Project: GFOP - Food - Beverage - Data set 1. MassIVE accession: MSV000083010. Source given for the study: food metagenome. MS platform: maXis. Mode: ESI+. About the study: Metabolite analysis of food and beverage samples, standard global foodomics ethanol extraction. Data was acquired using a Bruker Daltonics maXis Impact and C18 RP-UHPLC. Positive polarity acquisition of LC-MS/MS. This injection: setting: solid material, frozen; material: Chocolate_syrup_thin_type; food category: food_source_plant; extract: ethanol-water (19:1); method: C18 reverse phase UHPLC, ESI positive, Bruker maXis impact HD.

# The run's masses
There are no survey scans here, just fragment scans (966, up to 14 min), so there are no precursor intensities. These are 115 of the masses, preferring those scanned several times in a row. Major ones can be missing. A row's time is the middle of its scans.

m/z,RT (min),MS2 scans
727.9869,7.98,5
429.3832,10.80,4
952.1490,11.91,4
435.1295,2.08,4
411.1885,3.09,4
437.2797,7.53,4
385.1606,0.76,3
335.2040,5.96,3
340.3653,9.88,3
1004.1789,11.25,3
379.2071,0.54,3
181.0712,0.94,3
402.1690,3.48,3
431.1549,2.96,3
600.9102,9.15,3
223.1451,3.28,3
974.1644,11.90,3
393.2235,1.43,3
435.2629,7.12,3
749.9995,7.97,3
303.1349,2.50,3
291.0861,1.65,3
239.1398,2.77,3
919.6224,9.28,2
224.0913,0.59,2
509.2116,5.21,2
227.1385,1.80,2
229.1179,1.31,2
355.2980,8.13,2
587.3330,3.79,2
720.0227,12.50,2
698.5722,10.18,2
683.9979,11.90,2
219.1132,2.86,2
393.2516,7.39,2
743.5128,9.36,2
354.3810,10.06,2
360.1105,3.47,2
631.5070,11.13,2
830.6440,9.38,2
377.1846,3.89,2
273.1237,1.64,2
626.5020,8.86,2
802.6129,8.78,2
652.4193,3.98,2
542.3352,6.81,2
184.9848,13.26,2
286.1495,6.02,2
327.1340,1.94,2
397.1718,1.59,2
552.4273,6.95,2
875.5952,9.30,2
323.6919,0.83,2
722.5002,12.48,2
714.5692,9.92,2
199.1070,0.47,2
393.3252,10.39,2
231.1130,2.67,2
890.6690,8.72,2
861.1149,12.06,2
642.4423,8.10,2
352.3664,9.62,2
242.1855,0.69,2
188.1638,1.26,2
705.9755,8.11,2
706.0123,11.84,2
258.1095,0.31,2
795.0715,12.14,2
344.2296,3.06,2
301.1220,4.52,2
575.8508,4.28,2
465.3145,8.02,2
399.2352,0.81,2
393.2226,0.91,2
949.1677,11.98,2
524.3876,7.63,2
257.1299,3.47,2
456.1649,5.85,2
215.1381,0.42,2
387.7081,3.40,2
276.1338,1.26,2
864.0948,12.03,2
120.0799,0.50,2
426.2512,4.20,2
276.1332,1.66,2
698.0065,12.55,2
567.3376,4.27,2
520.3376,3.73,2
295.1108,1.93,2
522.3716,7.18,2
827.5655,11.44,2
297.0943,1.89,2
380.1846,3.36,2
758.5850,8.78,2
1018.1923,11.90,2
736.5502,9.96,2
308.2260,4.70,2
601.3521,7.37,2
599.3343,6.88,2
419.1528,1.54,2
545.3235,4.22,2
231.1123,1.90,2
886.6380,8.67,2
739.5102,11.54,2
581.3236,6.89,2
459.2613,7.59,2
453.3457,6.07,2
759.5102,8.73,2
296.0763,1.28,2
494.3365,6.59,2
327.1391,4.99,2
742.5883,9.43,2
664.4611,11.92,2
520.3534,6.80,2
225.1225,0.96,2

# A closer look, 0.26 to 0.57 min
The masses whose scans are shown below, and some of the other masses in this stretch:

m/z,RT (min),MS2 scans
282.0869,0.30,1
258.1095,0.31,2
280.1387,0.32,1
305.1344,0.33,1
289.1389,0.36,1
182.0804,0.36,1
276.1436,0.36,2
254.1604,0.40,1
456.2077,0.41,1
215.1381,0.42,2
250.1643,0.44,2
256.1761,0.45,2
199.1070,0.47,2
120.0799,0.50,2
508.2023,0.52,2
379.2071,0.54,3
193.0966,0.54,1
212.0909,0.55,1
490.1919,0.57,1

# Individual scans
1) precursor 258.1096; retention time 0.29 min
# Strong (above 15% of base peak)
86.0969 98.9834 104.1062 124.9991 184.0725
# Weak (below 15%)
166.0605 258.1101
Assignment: C8H20NO6P, seen as [M+H]+. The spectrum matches Glycero-3-phosphocholine, C[N+](C)(C)CCOP(=O)([O-])OCC(O)CO (MSI level 2). A positional isomer or stereoisomer could give the same spectrum.
Assigned peaks:
- 258.1101 = precursor
- 184.0725 = C5H15NO4P+ phosphocholine head group
- 166.0605 = C5H13NO3P+
- 124.9991 = C2H6O4P+
- 104.1062 = C5H14NO+ choline
- 98.9834 = H4O4P+
- 86.0969 = C5H12N+

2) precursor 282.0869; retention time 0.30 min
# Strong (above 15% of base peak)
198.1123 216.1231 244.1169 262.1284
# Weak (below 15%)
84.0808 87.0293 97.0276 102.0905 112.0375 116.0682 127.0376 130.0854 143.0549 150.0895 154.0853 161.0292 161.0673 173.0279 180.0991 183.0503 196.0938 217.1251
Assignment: Small ions: 116.0682 C5H10NO2+, 84.0808 C5H10N+. No confident formula. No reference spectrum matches.

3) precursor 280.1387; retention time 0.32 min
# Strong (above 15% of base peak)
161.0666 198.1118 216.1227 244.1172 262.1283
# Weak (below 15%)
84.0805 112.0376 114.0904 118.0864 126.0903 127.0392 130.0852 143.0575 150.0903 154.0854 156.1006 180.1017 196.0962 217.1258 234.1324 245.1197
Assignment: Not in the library, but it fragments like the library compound (CC(C)(C)C(N)C(=O)OCC(=O)C(O)C(O)C(O)CO) offset by -14.0157 = -CH2. Ion C11H22NO7+, neutral C11H21NO7. The formula is firmer than the structure.
Assigned peaks:
- 262.1283 = C11H20NO6+
- 244.1172 = C11H18NO5+
- 234.1324 = C10H20NO5+
- 216.1227 = C10H18NO4+
- 198.1118 = C10H16NO3+
- 196.0962 = C10H14NO3+
- 156.1006 = C8H14NO2+
- 154.0854 = C8H12NO2+
- 150.0903 = C9H12NO+
- 130.0852 = C6H12NO2+
- 118.0864 = C5H12NO2+
- 114.0904 = C6H12NO+
- 84.0805 = C5H10N+

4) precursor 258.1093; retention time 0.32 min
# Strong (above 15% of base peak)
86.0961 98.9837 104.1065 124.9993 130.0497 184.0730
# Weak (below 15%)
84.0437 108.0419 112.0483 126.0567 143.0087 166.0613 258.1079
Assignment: Level 3: C8H20NO6P | [M+H]+ | Glycero-3-phosphocholine or isomer | C[N+](C)(C)CCOP(=O)([O-])OCC(O)CO.
Assigned peaks:
- 258.1079 = precursor
- 184.0730 = C5H15NO4P+
- 166.0613 = C5H13NO3P+
- 124.9993 = C2H6O4P+
- 104.1065 = C5H14NO+
- 98.9837 = H4O4P+
- 86.0961 = C5H12N+

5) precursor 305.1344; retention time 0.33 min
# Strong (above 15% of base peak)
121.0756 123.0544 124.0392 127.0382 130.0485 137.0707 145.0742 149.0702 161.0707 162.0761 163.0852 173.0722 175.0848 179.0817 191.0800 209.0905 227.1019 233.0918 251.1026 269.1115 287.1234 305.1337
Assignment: [M+H]+ of C12H20N2O7; probably Deoxyfructosazine, OCC(O)C(O)Cc1cnc(C(O)C(O)C(O)CO)cn1 or a near isomer. Class: Diazines.
Assigned peaks:
- 305.1337 = precursor
- 287.1234 = C12H19N2O6+
- 269.1115 = C12H17N2O5+
- 251.1026 = C12H15N2O4+
- 233.0918 = C12H13N2O3+
- 227.1019 = C10H15N2O4+
- 209.0905 = C10H13N2O3+
- 191.0800 = C10H11N2O2+
- 179.0817 = C9H11N2O2+
- 175.0848 = C10H11N2O+
- 163.0852 = C9H11N2O+
- 162.0761 = C6H12NO4+
- 161.0707 = C9H9N2O+
- 149.0702 = C8H9N2O+
- 145.0742 = C9H9N2+
- 137.0707 = C7H9N2O+
- 130.0485 = C5H8NO3+
- 127.0382 = C6H7O3+
- 124.0392 = C6H6NO2+
- 123.0544 = C6H7N2O+
- 121.0756 = C7H9N2+
Structure candidates for C12H20N2O7 [M+H]+, most likely first:
- Deoxyfructosazine, OCC(O)C(O)Cc1cnc(C(O)C(O)C(O)CO)cn1 0.18
- OCC(O)C(O)Cc1cncc(C(O)C(O)C(O)CO)n1 0.12
- not listed 0.70

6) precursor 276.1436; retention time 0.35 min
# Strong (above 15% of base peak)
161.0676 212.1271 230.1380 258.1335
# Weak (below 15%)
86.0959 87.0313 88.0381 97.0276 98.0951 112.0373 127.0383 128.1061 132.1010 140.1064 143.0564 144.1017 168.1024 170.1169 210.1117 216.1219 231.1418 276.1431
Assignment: Ion formula C12H22NO6+; adduct and structure open.
Assigned peaks:
- 276.1431 = precursor
- 258.1335 = C12H20NO5+
- 230.1380 = C11H20NO4+
- 216.1219 = C10H18NO4+
- 212.1271 = C11H18NO3+
- 210.1117 = C11H16NO3+
- 170.1169 = C9H16NO2+
- 168.1024 = C9H14NO2+
- 144.1017 = C7H14NO2+
- 140.1064 = C8H14NO+
- 132.1010 = C6H14NO2+
- 128.1061 = C7H14NO+
- 127.0383 = C6H7O3+
- 112.0373 = C5H6NO2+
- 98.0951 = C6H12N+
- 97.0276 = C5H5O2+
- 88.0381 = C3H6NO2+
- 86.0959 = C5H12N+

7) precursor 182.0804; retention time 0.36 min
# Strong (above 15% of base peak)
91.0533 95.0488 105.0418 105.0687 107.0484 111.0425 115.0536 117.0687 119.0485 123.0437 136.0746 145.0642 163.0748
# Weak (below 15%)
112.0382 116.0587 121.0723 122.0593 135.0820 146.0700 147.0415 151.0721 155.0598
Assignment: Tentatively Tyrosine, NC(Cc1ccc(O)cc1)C(=O)O or a related isomer (C9H11NO3, [M+H]+).
Assigned peaks:
- 147.0415 = C9H7O2+
- 136.0746 = C8H10NO+
- 123.0437 = C7H7O2+
- 122.0593 = C7H8NO+
- 119.0485 = C8H7O+
- 112.0382 = C5H6NO2+
- 111.0425 = C6H7O2+
- 107.0484 = C7H7O+
- 105.0687 = C8H9+
- 95.0488 = C6H7O+
- 91.0533 = C7H7+
Structure candidates for C9H11NO3 [M+H]+, most likely first:
- Tyrosine, NC(Cc1ccc(O)cc1)C(=O)O 0.49
- not listed 0.51

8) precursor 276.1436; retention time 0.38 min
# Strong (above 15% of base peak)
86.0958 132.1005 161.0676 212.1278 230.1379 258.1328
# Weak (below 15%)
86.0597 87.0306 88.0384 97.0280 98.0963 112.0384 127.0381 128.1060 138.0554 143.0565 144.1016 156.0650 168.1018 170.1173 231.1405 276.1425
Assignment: Ion formula C12H22NO6+; adduct and structure open.
Assigned peaks:
- 276.1425 = precursor
- 258.1328 = C12H20NO5+
- 230.1379 = C11H20NO4+
- 212.1278 = C11H18NO3+
- 170.1173 = C9H16NO2+
- 168.1018 = C9H14NO2+
- 156.0650 = C7H10NO3+
- 144.1016 = C7H14NO2+
- 138.0554 = C7H8NO2+
- 132.1005 = C6H14NO2+
- 128.1060 = C7H14NO+
- 127.0381 = C6H7O3+
- 112.0384 = C5H6NO2+
- 98.0963 = C6H12N+
- 97.0280 = C5H5O2+
- 88.0384 = C3H6NO2+
- 86.0958 = C5H12N+
- 86.0597 = C4H8NO+

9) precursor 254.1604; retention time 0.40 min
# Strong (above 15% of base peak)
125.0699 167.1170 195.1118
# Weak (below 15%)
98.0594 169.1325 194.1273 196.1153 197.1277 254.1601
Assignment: Tentatively Verpacamide A, NC(N)=NCCCC1NC(=O)C2CCCN2C1=O or a related isomer (C11H19N5O2, [M+H]+).
Assigned peaks:
- 254.1601 = precursor
- 197.1277 = C10H17N2O2+
- 195.1118 = C10H15N2O2+
- 194.1273 = C10H16N3O+
- 169.1325 = C9H17N2O+
- 167.1170 = C9H15N2O+
- 125.0699 = C6H9N2O+
- 98.0594 = C5H8NO+

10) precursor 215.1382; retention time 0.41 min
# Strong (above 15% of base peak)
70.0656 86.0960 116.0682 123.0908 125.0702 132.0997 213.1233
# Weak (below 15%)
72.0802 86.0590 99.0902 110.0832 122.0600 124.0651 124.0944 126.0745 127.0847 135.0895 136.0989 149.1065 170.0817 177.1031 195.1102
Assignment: Neutral losses: C5H7NO3 to 86.0960. Candidate ion formulas, none certain: C10H19N2O3+ 0.51. The first would be C10H18N2O3 as [M+H]+. Under C10H19N2O3+: peaks explained: 170.0817 C8H12NO3+, 149.1065 C9H13N2+, 135.0895 C8H11N2+, 132.0997 C6H14NO2+, 127.0847 C6H11N2O+, 125.0702 C6H9N2O+, 123.0908 C7H11N2+, 122.0600 C7H8NO+, 116.0682 C5H10NO2+, 99.0902 C5H11N2+, 86.0960 C5H12N+, 86.0590 C4H8NO+, 72.0802 C4H10N+, 70.0656 C4H8N+. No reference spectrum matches.

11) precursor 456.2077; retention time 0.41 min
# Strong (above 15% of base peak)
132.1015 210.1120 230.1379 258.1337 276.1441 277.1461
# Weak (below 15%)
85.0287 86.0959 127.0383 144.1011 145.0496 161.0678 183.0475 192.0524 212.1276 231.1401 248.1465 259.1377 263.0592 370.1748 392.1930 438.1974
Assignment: Ion C18H34NO12+, likely [M+H]+ of C18H33NO12; structure open.
Assigned peaks:
- 438.1974 = C18H32NO11+
- 392.1930 = C17H30NO9+
- 276.1441 = C12H22NO6+
- 263.0592 = C6H15O11+
- 258.1337 = C12H20NO5+
- 248.1465 = C11H22NO5+
- 230.1379 = C11H20NO4+
- 212.1276 = C11H18NO3+
- 210.1120 = C11H16NO3+
- 183.0475 = C5H11O7+
- 145.0496 = C6H9O4+
- 144.1011 = C7H14NO2+
- 132.1015 = C6H14NO2+
- 127.0383 = C6H7O3+
- 86.0959 = C5H12N+
- 85.0287 = C4H5O2+
Structure candidates for C18H33NO12 [M+H]+, most likely first:
- CC(C)CC(NCC1(O)OCC(O)C(OC2OC(CO)C(O)C(O)C2O)C1O)C(=O)O 0.23
- CC(C)CC(NCC1(O)OC(CO)C(OC2OC(CO)C(O)C(O)C2O)C1O)C(=O)O 0.13
- not listed 0.64

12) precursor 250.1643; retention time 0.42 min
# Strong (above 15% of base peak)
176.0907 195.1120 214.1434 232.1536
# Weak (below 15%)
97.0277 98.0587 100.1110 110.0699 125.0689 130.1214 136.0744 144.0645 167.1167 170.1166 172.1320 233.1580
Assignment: Ion C11H24NO5+, likely [M+H]+ of C11H23NO5; structure open. A better scan would help confirm this.
Assigned peaks:
- 232.1536 = C11H22NO4+
- 214.1434 = C11H20NO3+
- 176.0907 = C7H14NO4+
- 172.1320 = C9H18NO2+
- 170.1166 = C9H16NO2+
- 136.0744 = C8H10NO+
- 130.1214 = C7H16NO+
- 100.1110 = C6H14N+
- 98.0587 = C5H8NO+
- 97.0277 = C5H5O2+
Structure candidates for C11H23NO5 [M+H]+, most likely first:
- 3,4,5,6-tetrahydroxy-2-(pentylamino)hexanal, CCCCCNC(C=O)C(O)C(O)C(O)CO 0.15
- CC(C)CCNC(C=O)C(O)C(O)C(O)CO (in silico) 0.06
- CC(C)CCNCC1OC(O)(CO)C(O)C1O 0.04
- not listed 0.75

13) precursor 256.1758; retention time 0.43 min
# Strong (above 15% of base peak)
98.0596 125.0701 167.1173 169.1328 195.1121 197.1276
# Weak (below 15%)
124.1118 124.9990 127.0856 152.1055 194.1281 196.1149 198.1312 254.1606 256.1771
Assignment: Tentative composition C11H22N5O2+. Class: Carboxylic acids and derivatives.
Assigned peaks:
- 256.1771 = precursor
- 197.1276 = C10H17N2O2+
- 195.1121 = C10H15N2O2+
- 194.1281 = C10H16N3O+
- 169.1328 = C9H17N2O+
- 167.1173 = C9H15N2O+
- 152.1055 = C9H14NO+
- 127.0856 = C6H11N2O+
- 125.0701 = C6H9N2O+
- 124.1118 = C8H14N+
- 98.0596 = C5H8NO+
Structure candidates for C11H21N5O2 [M+H]+, most likely first:
- CC(C)C1NC(=O)C(CCCNC(=N)N)NC1=O (in silico) 0.16
- not listed 0.84

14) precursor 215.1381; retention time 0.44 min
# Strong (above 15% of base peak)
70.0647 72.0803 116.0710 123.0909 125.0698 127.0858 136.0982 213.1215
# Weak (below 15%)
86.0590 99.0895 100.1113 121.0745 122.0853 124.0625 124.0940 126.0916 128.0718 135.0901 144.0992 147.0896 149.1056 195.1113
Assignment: Small ions: 116.0710 C5H10NO2+, 100.1113 C6H14N+, 99.0895 C5H11N2+, 86.0590 C4H8NO+, 72.0803 C4H10N+, 70.0647 C4H8N+. Possible markers: 70.0647 (proline immonium). Candidate ion formulas, none certain: C10H19N2O3+ 0.35. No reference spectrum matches.

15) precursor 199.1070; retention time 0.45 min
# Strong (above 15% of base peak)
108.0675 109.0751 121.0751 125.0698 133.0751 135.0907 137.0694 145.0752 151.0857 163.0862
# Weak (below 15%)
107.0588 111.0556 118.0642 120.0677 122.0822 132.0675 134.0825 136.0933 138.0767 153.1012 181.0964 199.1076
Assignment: Ion C9H15N2O3+, likely [M+H]+ of C9H14N2O3; structure open.
Assigned peaks:
- 199.1076 = precursor
- 181.0964 = C9H13N2O2+
- 163.0862 = C9H11N2O+
- 153.1012 = C8H13N2O+
- 151.0857 = C8H11N2O+
- 145.0752 = C9H9N2+
- 137.0694 = C7H9N2O+
- 135.0907 = C8H11N2+
- 133.0751 = C8H9N2+
- 125.0698 = C6H9N2O+
- 122.0822 = C4H12NO3+
- 121.0751 = C7H9N2+
- 118.0642 = C8H8N+
- 111.0556 = C5H7N2O+
- 109.0751 = C6H9N2+
- 107.0588 = C6H7N2+
Structure candidates for C9H14N2O3 [M+H]+, most likely first:
- 2-Methyl-3-(2',3',4'-trihydroxybutyl)pyrazine, Cc1nccnc1CC(O)C(O)CO 0.36
- 4-(6-methylpyrazin-2-yl)butane-1,2,3-triol, Cc1cncc(CC(O)C(O)CO)n1 0.17
- not listed 0.47

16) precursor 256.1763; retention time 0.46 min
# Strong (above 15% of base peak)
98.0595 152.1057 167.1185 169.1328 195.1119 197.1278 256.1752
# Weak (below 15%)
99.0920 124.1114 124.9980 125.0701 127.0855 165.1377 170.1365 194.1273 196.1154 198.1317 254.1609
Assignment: Tentative composition C11H22N5O2+.
Assigned peaks:
- 256.1752 = precursor
- 197.1278 = C10H17N2O2+
- 195.1119 = C10H15N2O2+
- 194.1273 = C10H16N3O+
- 169.1328 = C9H17N2O+
- 167.1185 = C9H15N2O+
- 165.1377 = C10H17N2+
- 152.1057 = C9H14NO+
- 127.0855 = C6H11N2O+
- 125.0701 = C6H9N2O+
- 124.1114 = C8H14N+
- 99.0920 = C5H11N2+
- 98.0595 = C5H8NO+
Structure candidates for C11H21N5O2 [M+H]+, most likely first:
- CC(C)C1NC(=O)C(CCCNC(=N)N)NC1=O (in silico) 0.16
- not listed 0.84

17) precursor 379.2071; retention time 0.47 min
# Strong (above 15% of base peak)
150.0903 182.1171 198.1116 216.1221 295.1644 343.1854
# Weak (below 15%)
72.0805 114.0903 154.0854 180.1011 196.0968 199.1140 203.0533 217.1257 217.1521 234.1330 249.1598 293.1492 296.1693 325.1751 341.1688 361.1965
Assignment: Ion C16H31N2O8+, likely [M+H]+ of C16H30N2O8; structure open.
Assigned peaks:
- 361.1965 = C16H29N2O7+
- 343.1854 = C16H27N2O6+
- 325.1751 = C16H25N2O5+
- 295.1644 = C15H23N2O4+
- 293.1492 = C15H21N2O4+
- 249.1598 = C14H21N2O2+
- 234.1330 = C10H20NO5+
- 217.1521 = C10H21N2O3+
- 216.1221 = C10H18NO4+
- 203.0533 = C8H11O6+
- 198.1116 = C10H16NO3+
- 196.0968 = C10H14NO3+
- 182.1171 = C10H16NO2+
- 180.1011 = C10H14NO2+
- 154.0854 = C8H12NO2+
- 150.0903 = C9H12NO+
- 114.0903 = C6H12NO+
- 72.0805 = C4H10N+
Structure candidates for C16H30N2O8 [M+H]+, most likely first:
- CC(C)C(NC(=O)C(NCC(=O)C(O)C(O)C(O)CO)C(C)C)C(=O)O (in silico) 0.10
- CC(C)C(NC(=O)C(NCC1(O)OCC(O)C(O)C1O)C(C)C)C(=O)O (in silico) 0.04
- not listed 0.86

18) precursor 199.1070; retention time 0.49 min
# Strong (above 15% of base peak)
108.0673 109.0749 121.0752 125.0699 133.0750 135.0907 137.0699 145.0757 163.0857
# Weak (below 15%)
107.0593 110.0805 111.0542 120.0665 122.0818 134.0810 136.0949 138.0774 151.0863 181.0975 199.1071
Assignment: Ion C9H15N2O3+, likely [M+H]+ of C9H14N2O3; structure open.
Assigned peaks:
- 199.1071 = precursor
- 181.0975 = C9H13N2O2+
- 163.0857 = C9H11N2O+
- 151.0863 = C8H11N2O+
- 145.0757 = C9H9N2+
- 137.0699 = C7H9N2O+
- 135.0907 = C8H11N2+
- 133.0750 = C8H9N2+
- 125.0699 = C6H9N2O+
- 122.0818 = C4H12NO3+
- 121.0752 = C7H9N2+
- 120.0665 = C4H10NO3+
- 111.0542 = C5H7N2O+
- 109.0749 = C6H9N2+
- 107.0593 = C6H7N2+
Structure candidates for C9H14N2O3 [M+H]+, most likely first:
- 2-Methyl-3-(2',3',4'-trihydroxybutyl)pyrazine, Cc1nccnc1CC(O)C(O)CO 0.36
- 4-(6-methylpyrazin-2-yl)butane-1,2,3-triol, Cc1cncc(CC(O)C(O)CO)n1 0.17
- not listed 0.47

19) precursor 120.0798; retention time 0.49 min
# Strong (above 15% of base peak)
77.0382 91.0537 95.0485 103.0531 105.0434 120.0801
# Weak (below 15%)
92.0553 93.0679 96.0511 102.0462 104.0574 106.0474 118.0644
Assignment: Ion formula C8H10N+; adduct and structure open.
Assigned peaks:
- 120.0801 = precursor
- 103.0531 = C8H7+
- 93.0679 = C7H9+
- 91.0537 = C7H7+
- 77.0382 = C6H5+

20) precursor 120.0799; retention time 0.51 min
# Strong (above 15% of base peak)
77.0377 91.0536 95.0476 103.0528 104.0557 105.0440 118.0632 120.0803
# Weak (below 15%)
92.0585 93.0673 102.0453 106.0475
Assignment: Ion formula C8H10N+; adduct and structure open.
Assigned peaks:
- 120.0803 = precursor
- 103.0528 = C8H7+
- 91.0536 = C7H7+
- 77.0377 = C6H5+

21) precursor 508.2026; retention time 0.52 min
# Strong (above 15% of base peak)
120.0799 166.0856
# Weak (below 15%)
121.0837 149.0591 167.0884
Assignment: Tentative composition C21H34NO13+. This ion alone may not settle the call.
Assigned peaks:
- 166.0856 = C9H12NO2+
- 149.0591 = C9H9O2+
- 120.0799 = C8H10N+

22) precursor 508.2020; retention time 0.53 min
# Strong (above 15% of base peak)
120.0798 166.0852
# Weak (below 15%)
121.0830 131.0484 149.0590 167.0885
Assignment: Tentative composition C21H34NO13+. This ion alone may not settle the call.
Assigned peaks:
- 166.0852 = C9H12NO2+
- 149.0590 = C9H9O2+
- 131.0484 = C9H7O+
- 120.0798 = C8H10N+

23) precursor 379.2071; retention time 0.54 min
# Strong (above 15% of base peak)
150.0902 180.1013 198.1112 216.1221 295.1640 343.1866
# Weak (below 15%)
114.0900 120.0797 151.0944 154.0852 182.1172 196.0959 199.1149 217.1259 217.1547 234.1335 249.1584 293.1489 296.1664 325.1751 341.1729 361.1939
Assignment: Ion C16H31N2O8+, likely [M+H]+ of C16H30N2O8; structure open.
Assigned peaks:
- 361.1939 = C16H29N2O7+
- 343.1866 = C16H27N2O6+
- 325.1751 = C16H25N2O5+
- 295.1640 = C15H23N2O4+
- 293.1489 = C15H21N2O4+
- 249.1584 = C14H21N2O2+
- 234.1335 = C10H20NO5+
- 217.1547 = C10H21N2O3+
- 216.1221 = C10H18NO4+
- 198.1112 = C10H16NO3+
- 196.0959 = C10H14NO3+
- 182.1172 = C10H16NO2+
- 180.1013 = C10H14NO2+
- 154.0852 = C8H12NO2+
- 150.0902 = C9H12NO+
- 120.0797 = C8H10N+
- 114.0900 = C6H12NO+
Structure candidates for C16H30N2O8 [M+H]+, most likely first:
- CC(C)C(NC(=O)C(NCC(=O)C(O)C(O)C(O)CO)C(C)C)C(=O)O (in silico) 0.10
- CC(C)C(NC(=O)C(NCC1(O)OCC(O)C(O)C1O)C(C)C)C(=O)O (in silico) 0.04
- not listed 0.86

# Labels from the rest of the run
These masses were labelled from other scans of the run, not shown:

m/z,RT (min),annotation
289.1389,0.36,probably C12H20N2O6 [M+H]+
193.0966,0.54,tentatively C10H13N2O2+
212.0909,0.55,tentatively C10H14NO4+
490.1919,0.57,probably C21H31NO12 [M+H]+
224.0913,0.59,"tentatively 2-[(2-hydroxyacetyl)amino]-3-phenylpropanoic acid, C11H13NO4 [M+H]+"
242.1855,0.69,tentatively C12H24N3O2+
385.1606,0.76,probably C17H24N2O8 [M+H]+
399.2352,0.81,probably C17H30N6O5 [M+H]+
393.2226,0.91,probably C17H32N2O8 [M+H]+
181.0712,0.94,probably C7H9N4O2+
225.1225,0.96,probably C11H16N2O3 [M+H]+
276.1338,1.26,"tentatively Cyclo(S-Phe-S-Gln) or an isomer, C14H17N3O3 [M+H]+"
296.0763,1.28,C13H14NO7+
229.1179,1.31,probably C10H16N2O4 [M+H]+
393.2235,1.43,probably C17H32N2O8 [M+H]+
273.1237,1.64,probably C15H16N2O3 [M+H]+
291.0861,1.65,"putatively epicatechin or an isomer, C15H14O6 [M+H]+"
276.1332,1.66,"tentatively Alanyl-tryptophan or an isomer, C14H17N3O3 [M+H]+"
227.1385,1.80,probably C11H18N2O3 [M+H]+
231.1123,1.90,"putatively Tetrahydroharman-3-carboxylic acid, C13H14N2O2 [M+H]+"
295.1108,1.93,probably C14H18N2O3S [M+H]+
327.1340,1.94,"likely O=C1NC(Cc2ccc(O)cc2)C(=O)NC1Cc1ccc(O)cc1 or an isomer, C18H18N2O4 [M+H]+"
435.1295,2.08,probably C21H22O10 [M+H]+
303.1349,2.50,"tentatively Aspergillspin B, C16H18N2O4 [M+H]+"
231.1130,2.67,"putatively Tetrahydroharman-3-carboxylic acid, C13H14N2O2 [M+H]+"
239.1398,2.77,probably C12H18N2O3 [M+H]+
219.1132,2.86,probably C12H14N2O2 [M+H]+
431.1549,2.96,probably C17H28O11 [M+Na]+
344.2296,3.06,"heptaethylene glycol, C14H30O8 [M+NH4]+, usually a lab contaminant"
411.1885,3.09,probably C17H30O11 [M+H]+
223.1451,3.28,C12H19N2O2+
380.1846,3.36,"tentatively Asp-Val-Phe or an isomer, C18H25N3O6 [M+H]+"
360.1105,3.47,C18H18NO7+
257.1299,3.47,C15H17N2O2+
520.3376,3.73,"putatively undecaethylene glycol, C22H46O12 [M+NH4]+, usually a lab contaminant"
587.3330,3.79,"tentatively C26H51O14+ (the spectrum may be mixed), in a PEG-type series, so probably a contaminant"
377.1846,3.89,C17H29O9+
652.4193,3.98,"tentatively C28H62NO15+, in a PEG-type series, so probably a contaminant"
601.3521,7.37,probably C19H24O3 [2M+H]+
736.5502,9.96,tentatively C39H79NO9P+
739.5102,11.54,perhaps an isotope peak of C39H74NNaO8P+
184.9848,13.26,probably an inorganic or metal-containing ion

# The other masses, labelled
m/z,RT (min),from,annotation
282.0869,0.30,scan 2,unknown
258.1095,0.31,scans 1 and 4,"putatively Glycero-3-phosphocholine, C8H20NO6P [M+H]+"
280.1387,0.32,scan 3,C11H22NO7+
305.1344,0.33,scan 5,"likely Deoxyfructosazine or an isomer, C12H20N2O7 [M+H]+"
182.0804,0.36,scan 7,"tentatively Tyrosine or an isomer, C9H11NO3 [M+H]+"
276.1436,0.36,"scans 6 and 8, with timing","C12H22NO6+, though it may just be [M+Na]+ of the molecule that gives 254.1604 (tentatively Verpacamide A or an isomer)"
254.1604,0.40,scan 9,"tentatively Verpacamide A or an isomer, C11H19N5O2 [M+H]+"
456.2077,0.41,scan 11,probably C18H33NO12 [M+H]+
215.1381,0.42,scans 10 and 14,unknown
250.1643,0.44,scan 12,probably C11H23NO5 [M+H]+
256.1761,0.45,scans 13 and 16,tentatively C11H22N5O2+
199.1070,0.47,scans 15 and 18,probably C9H14N2O3 [M+H]+
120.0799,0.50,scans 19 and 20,C8H10N+
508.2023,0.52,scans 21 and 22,tentatively C21H34NO13+
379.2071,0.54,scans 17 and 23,probably C16H30N2O8 [M+H]+
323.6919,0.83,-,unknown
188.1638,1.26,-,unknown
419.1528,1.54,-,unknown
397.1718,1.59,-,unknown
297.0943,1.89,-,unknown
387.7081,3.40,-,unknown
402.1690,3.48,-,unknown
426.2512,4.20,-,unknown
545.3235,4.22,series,"probably a PEG-type polymer or detergent, in a series with steps of C2H4O"
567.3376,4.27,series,"probably a PEG-type polymer or detergent, in a series with steps of C2H4O"
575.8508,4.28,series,"probably a PEG-type polymer or detergent, in a series with steps of C2H4O"
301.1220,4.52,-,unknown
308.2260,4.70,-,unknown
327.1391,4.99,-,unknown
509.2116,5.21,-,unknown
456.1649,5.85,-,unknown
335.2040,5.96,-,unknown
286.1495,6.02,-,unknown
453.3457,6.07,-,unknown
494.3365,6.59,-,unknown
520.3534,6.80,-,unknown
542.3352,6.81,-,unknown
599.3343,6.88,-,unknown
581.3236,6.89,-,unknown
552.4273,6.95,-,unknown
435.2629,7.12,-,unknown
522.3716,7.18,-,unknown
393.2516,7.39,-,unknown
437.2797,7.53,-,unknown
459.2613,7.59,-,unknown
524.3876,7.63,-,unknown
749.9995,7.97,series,"probably a PEG-type polymer or detergent, in a series with steps of C2H4O"
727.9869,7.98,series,"probably a PEG-type polymer or detergent, in a series with steps of C2H4O"
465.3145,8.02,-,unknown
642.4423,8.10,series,"probably a PEG-type polymer or detergent, in a series with steps of C2H4O"
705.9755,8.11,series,"probably a PEG-type polymer or detergent, in a series with steps of C2H4O"
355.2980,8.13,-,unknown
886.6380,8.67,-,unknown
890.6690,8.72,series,"probably a PEG-type polymer or detergent, in a series with steps of C2H4O"
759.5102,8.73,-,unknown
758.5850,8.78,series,"probably a PEG-type polymer or detergent, in a series with steps of C2H4O"
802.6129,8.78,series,"probably a PEG-type polymer or detergent, in a series with steps of C2H4O"
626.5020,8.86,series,"probably a PEG-type polymer or detergent, in a series with steps of C2H4O"
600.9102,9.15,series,"probably a PEG-type polymer or detergent, in a series with steps of C2H4O"
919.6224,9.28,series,"probably a PEG-type polymer or detergent, in a series with steps of C2H4O"
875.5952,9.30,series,"probably a PEG-type polymer or detergent, in a series with steps of C2H4O"
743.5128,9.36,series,"probably a PEG-type polymer or detergent, in a series with steps of C2H4O"
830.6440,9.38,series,"probably a PEG-type polymer or detergent, in a series with steps of C2H4O"
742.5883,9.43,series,"probably a PEG-type polymer or detergent, in a series with steps of C2H4O"
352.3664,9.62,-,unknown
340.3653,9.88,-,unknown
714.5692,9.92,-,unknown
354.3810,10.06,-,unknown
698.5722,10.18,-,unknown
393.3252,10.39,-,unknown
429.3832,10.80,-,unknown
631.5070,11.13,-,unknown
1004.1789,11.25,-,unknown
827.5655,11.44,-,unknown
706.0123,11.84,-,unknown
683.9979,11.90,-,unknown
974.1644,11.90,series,"probably a PEG-type polymer or detergent, in a series with steps of C2H4O"
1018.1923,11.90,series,"probably a PEG-type polymer or detergent, in a series with steps of C2H4O"
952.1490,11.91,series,"probably a PEG-type polymer or detergent, in a series with steps of C2H4O"
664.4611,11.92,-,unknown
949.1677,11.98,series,"probably a PEG-type polymer or detergent, in a series with steps of C2H4O"
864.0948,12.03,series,"probably a PEG-type polymer or detergent, in a series with steps of C2H4O"
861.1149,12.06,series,"probably a PEG-type polymer or detergent, in a series with steps of C2H4O"
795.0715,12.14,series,"probably a PEG-type polymer or detergent, in a series with steps of C2H4O"
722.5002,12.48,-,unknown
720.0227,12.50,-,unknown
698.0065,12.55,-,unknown